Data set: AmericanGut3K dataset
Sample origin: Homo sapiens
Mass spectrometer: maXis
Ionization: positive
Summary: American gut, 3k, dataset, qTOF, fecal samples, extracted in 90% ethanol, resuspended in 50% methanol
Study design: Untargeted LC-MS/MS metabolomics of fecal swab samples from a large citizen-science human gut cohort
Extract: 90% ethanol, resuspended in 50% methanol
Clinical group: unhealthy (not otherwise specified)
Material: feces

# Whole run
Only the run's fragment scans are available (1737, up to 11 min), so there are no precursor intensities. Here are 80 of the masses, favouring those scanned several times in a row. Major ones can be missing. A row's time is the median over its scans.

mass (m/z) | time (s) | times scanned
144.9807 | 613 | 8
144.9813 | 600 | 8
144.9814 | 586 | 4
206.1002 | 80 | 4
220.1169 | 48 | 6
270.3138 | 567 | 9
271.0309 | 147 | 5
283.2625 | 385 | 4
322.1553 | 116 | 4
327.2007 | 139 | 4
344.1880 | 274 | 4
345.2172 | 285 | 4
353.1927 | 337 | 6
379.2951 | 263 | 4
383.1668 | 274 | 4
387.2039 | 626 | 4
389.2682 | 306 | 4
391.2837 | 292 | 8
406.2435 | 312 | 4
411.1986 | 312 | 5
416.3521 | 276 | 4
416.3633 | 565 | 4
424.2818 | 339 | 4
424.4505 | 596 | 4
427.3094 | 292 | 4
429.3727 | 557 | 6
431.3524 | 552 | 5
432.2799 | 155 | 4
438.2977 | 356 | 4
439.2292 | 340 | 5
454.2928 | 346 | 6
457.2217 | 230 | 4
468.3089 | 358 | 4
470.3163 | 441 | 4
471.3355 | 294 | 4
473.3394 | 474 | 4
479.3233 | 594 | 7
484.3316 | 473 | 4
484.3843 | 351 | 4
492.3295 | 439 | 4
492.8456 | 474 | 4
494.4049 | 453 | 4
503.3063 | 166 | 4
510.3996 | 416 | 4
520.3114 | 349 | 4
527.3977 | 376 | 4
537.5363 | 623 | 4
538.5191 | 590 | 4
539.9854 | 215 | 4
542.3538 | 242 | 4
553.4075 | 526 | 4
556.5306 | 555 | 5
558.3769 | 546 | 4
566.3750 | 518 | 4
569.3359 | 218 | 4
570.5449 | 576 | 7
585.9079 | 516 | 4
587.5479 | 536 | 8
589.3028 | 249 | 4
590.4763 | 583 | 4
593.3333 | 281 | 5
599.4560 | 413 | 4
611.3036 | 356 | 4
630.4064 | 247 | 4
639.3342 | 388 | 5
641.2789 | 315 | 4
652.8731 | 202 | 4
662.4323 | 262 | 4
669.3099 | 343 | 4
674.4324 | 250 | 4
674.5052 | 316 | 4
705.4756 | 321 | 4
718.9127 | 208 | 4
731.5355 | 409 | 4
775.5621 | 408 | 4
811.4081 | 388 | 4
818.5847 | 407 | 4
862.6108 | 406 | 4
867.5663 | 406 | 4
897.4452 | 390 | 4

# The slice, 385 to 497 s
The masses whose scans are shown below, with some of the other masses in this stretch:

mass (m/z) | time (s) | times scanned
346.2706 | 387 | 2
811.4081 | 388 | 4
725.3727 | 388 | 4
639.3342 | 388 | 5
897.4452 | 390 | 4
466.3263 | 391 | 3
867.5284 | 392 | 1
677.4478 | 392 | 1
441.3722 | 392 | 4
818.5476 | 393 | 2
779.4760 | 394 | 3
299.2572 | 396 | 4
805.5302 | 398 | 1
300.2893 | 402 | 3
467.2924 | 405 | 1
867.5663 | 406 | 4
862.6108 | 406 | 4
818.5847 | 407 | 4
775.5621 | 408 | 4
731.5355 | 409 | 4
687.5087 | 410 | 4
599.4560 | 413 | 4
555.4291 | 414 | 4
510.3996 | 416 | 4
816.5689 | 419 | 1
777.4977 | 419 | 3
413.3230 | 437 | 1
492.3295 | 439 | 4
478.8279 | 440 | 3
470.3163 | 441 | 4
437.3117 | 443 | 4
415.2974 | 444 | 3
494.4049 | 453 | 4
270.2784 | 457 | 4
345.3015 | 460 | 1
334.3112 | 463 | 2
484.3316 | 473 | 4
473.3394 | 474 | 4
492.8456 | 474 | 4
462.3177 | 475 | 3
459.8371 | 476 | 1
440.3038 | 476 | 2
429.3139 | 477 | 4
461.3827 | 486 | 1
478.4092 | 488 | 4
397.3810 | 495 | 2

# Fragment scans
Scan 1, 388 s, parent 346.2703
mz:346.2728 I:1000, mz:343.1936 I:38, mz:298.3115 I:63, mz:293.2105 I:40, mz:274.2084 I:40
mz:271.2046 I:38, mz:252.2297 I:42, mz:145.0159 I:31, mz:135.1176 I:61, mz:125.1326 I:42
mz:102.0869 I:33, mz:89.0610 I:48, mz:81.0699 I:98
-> Tentative composition C20H37NNaO2+. This ion alone may not settle the call.

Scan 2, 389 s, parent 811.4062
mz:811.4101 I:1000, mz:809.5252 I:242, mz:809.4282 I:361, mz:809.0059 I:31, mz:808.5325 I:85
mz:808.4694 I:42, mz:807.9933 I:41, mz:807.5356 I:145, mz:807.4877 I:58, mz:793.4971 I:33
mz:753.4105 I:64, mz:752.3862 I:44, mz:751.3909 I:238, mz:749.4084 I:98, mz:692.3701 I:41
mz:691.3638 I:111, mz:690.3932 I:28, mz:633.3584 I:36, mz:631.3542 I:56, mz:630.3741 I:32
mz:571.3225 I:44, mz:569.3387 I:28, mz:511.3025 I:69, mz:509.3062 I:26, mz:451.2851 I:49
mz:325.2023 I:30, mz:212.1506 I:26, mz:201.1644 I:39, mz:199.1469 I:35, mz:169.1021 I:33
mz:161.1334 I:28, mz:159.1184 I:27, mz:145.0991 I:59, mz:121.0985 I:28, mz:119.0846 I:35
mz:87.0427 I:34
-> Tentative composition C39H64NaO16+. This scan alone may not settle the call.

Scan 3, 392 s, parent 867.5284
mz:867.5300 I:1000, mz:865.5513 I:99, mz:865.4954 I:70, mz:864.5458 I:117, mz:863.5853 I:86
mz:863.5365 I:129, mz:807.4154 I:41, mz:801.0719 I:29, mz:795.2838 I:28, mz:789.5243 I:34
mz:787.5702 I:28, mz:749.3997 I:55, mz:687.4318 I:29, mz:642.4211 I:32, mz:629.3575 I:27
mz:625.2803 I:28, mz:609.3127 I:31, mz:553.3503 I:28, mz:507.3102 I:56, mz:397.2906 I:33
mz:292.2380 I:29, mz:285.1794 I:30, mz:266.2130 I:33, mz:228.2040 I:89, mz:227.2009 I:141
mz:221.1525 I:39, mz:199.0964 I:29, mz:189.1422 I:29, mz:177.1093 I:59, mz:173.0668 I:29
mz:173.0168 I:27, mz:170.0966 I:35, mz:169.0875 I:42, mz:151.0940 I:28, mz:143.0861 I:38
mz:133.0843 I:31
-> Neutral losses: SO3 to 787.5702. By mass alone: 170.0966 C12H12N+, 143.0861 C11H11+. Formula: undetermined. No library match.

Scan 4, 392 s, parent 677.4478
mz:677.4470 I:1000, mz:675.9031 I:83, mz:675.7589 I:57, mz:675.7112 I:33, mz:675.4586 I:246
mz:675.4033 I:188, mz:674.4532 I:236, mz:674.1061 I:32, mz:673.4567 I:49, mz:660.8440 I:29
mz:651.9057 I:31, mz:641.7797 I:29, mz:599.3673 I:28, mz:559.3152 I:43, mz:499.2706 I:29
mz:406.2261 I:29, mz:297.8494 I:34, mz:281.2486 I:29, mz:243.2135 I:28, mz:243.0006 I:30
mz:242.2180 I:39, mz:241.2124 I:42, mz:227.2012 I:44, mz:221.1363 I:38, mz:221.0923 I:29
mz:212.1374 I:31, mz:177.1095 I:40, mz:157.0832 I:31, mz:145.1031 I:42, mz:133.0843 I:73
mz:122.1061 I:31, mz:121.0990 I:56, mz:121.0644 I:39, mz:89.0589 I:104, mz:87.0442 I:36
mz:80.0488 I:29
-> By mass alone: 89.0589 C4H9O2+, 87.0442 C4H7O2+, 80.0488 C5H6N+. Formula: undetermined. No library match.

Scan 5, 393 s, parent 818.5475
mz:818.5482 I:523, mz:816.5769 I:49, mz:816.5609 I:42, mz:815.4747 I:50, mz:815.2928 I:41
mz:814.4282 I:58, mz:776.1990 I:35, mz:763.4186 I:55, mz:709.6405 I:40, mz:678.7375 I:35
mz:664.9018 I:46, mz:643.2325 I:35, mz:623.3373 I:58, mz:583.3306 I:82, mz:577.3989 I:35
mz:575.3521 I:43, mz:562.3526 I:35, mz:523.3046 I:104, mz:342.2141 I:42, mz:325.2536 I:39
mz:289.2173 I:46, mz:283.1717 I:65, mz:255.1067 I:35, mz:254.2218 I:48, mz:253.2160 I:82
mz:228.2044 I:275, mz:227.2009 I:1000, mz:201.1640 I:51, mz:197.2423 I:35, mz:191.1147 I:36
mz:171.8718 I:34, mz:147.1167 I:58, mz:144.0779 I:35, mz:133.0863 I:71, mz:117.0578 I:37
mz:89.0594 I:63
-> Likely formula C39H76O16 ([M+NH4]+, ion C39H80NO16+). This scan alone may not settle the call. (p = 0.87)

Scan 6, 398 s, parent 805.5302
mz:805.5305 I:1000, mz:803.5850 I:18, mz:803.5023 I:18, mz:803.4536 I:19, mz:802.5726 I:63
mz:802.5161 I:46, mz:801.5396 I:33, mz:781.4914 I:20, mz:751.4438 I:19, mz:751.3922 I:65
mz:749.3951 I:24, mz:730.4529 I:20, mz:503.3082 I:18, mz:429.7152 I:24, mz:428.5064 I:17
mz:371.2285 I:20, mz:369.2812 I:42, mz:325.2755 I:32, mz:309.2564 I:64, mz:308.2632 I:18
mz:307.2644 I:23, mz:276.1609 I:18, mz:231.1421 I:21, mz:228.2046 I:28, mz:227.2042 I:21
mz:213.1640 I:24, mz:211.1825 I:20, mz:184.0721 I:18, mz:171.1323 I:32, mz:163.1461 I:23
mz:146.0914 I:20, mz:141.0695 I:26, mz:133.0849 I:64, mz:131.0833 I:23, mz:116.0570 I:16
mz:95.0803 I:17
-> By mass alone: 146.0914 C5H12N3O2+, 141.0695 C11H9+. Formula: undetermined. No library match.

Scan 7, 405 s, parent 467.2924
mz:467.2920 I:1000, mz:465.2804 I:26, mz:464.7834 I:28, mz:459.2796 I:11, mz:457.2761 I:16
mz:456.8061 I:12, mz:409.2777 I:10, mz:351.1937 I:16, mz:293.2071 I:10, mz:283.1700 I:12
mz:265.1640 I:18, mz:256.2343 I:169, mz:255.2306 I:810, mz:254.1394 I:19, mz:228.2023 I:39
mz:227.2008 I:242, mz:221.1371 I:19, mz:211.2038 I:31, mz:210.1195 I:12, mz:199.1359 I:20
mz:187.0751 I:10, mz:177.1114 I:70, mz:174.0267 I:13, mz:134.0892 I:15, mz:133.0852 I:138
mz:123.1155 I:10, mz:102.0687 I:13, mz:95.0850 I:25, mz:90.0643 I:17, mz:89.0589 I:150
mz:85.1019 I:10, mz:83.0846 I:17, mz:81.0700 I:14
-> [M+Na]+ of C31H40O2; best candidate, uncertain: Menaquinone-4, CC(C)=CCCC(C)=CCCC(C)=CCCC(C)=CCC1=C(C)C(=O)c2ccccc2C1=O. This scan alone may not settle the call. (p = 0.52).
Structure candidates for C31H40O2 [M+Na]+, most likely first: Menaquinone-4, CC(C)=CCCC(C)=CCCC(C)=CCCC(C)=CCC1=C(C)C(=O)c2ccccc2C1=O: 0.52; none of these: 0.48

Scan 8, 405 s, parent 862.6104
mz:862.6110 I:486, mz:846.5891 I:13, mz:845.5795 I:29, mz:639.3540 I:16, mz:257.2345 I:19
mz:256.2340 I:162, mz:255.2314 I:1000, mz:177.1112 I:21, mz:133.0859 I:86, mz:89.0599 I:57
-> Likely CCCCCCCCCCCCCC(=O)OCCOCCOCCOCCOCCOCCOCCOCCOCCOCCOCCOCCOCCOCCO or a close isomer (C42H84O16, [M+NH4]+). (p = 0.78) Class: Fatty Acyls.

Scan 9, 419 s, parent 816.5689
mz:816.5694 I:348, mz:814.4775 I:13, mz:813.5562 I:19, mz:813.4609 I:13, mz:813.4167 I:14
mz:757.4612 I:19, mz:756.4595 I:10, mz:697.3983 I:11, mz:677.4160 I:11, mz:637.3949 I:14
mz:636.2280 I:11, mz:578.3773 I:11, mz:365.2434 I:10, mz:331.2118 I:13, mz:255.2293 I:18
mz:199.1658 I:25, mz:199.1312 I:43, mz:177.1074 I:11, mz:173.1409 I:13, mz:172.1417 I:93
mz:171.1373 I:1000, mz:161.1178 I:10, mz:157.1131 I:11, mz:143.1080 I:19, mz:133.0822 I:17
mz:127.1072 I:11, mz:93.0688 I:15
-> Likely formula C40H78O15 ([M+NH4]+, ion C40H82NO15+). This ion alone may not settle the call. (p = 0.71)

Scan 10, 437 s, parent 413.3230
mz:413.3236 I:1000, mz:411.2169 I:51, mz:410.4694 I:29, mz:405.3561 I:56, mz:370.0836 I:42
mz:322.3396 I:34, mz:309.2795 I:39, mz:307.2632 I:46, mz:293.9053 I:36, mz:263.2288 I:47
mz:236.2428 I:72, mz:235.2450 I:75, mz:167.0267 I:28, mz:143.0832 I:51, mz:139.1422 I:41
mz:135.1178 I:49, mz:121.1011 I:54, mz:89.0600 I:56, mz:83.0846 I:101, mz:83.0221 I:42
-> Tentative composition C24H45O5+. This scan alone may not settle the call.

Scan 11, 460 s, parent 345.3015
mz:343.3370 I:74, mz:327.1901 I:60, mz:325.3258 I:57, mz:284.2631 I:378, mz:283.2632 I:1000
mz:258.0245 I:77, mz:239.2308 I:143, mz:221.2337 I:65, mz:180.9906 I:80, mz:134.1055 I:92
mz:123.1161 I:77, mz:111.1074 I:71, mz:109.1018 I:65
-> Tentatively 2-(2-hydroxyethoxy)ethyl hexadecanoate, CCCCCCCCCCCCCCCC(=O)OCCOCCO or a related isomer (C20H40O4, [M+H]+). (p = 0.61) Class: Fatty Acyls. This scan alone may not settle the call.

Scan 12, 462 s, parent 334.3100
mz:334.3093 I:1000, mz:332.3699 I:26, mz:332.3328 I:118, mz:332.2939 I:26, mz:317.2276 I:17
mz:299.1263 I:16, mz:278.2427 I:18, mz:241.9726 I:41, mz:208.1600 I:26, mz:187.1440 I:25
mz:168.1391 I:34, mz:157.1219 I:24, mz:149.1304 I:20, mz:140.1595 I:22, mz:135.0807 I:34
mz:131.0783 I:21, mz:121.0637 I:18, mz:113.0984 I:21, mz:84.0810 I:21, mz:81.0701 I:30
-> Tentative composition C22H40NO+.

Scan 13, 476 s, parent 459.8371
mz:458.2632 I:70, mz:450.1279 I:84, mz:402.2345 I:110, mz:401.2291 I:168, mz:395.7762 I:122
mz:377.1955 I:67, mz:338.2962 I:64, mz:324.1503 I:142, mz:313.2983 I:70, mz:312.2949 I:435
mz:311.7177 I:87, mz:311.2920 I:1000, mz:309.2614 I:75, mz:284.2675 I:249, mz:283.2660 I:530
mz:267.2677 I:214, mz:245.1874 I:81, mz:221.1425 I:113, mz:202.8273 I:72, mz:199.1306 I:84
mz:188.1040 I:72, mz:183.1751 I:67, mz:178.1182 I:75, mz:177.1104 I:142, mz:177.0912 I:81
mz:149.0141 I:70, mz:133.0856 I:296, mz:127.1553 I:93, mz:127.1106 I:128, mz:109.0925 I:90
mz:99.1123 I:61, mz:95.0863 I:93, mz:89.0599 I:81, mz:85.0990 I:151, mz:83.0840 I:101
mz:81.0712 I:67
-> By mass alone: 95.0863 C7H11+, 89.0599 C4H9O2+. Formula: undetermined. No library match.

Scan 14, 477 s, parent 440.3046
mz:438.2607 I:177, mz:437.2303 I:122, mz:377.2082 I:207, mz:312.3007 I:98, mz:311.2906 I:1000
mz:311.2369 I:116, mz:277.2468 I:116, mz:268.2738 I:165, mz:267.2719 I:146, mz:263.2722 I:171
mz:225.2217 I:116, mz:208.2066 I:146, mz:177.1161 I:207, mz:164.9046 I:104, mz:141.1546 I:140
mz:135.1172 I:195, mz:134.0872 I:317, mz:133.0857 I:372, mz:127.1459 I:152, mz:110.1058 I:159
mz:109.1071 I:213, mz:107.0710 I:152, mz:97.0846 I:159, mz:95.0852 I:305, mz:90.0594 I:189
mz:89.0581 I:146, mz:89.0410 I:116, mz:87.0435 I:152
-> By mass alone: 135.1172 C10H15+, 107.0710 C4H11O3+, 95.0852 C7H11+, 87.0435 C4H7O2+. Formula: undetermined. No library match.

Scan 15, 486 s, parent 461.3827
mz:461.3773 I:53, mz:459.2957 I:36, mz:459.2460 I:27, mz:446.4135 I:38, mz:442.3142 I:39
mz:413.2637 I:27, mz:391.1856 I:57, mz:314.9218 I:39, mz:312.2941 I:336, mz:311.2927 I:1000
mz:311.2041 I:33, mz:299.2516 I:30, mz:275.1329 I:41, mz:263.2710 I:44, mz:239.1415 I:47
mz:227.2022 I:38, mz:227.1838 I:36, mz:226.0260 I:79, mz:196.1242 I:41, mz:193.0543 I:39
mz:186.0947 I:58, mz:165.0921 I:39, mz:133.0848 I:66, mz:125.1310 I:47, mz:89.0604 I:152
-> Likely formula C26H52O6 ([M+H]+, ion C26H53O6+). (p = 0.89) Class: Fatty Acyls. This scan alone may not settle the call.

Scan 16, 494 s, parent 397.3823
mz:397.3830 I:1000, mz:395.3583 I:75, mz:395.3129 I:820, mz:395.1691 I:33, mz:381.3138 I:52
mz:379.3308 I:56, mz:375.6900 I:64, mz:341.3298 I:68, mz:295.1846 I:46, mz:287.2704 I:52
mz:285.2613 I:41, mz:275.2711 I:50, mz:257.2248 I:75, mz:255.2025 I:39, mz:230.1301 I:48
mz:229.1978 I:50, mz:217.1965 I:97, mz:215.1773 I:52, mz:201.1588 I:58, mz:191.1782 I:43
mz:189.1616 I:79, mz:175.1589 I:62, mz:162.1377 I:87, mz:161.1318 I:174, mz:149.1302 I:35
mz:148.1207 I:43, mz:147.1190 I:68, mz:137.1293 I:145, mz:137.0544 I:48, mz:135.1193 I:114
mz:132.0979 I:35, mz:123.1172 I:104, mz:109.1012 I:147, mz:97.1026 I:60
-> Ion formula C29H49+; adduct and structure open. This scan alone may not settle the call.

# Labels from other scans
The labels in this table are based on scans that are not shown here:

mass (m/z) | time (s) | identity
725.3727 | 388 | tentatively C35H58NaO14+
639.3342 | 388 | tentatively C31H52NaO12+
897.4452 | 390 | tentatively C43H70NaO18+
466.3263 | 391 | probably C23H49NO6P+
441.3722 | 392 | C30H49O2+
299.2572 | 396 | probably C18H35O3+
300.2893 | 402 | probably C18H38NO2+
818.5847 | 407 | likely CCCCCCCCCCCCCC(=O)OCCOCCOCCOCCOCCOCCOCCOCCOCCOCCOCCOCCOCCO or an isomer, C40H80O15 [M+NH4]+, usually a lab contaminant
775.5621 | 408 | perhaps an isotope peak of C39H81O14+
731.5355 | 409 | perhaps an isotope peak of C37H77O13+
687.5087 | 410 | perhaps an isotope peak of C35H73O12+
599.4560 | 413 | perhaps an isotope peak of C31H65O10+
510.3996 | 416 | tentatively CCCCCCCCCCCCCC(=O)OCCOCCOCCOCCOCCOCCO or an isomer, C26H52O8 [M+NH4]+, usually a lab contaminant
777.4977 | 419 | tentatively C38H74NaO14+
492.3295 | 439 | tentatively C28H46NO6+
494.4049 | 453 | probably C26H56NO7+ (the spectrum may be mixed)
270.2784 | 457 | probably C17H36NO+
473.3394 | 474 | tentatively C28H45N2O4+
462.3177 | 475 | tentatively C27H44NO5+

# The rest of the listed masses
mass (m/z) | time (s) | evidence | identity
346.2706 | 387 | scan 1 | tentatively C20H37NNaO2+
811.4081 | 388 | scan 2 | tentatively C39H64NaO16+
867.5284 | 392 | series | likely an ethoxylated polymer, in a series 44.026 Da apart in neutral mass
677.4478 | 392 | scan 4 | unlabelled
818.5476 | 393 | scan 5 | probably C39H76O16 [M+NH4]+
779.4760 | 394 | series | likely an ethoxylated polymer, in a series 44.026 Da apart in neutral mass
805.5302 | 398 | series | likely an ethoxylated polymer, in a series 44.026 Da apart in neutral mass
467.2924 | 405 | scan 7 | tentatively Menaquinone-4, C31H40O2 [M+Na]+
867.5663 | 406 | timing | probably [M+Na]+ of the molecule that gives 862.6108 (C42H84O16), usually a lab contaminant
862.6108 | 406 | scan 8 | likely CCCCCCCCCCCCCC(=O)OCCOCCOCCOCCOCCOCCOCCOCCOCCOCCOCCOCCOCCOCCO or an isomer, C42H84O16 [M+NH4]+, usually a lab contaminant
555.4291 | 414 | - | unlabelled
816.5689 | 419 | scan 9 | probably C40H78O15 [M+NH4]+
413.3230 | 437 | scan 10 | tentatively C24H45O5+
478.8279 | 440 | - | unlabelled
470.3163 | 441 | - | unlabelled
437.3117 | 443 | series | likely an ethoxylated polymer, in a series 44.026 Da apart in neutral mass
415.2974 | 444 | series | likely an ethoxylated polymer, in a series 44.026 Da apart in neutral mass
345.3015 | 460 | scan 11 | tentatively 2-(2-hydroxyethoxy)ethyl hexadecanoate or an isomer, C20H40O4 [M+H]+, usually a lab contaminant
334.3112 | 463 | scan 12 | tentatively C22H40NO+
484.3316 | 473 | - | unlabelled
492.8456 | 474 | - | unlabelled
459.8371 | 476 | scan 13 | unlabelled
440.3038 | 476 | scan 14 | unlabelled
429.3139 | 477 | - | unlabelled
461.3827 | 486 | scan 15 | probably C26H52O6 [M+H]+
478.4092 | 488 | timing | probably [M+NH4]+ of the molecule that gives 461.3827 (C26H52O6)
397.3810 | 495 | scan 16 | probably C29H49+

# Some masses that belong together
- At 406 s, 2 masses probably come from one molecule, likely CCCCCCCCCCCCCC(=O)OCCOCCOCCOCCOCCOCCOCCOCCOCCOCCOCCOCCOCCOCCO or an isomer (C42H84O16), usually a lab contaminant: 862.6108 [M+NH4]+ and 867.5663 [M+Na]+.
- At 486 s, 2 masses probably come from one molecule, C26H52O6: 461.3827 [M+H]+ and 478.4092 [M+NH4]+.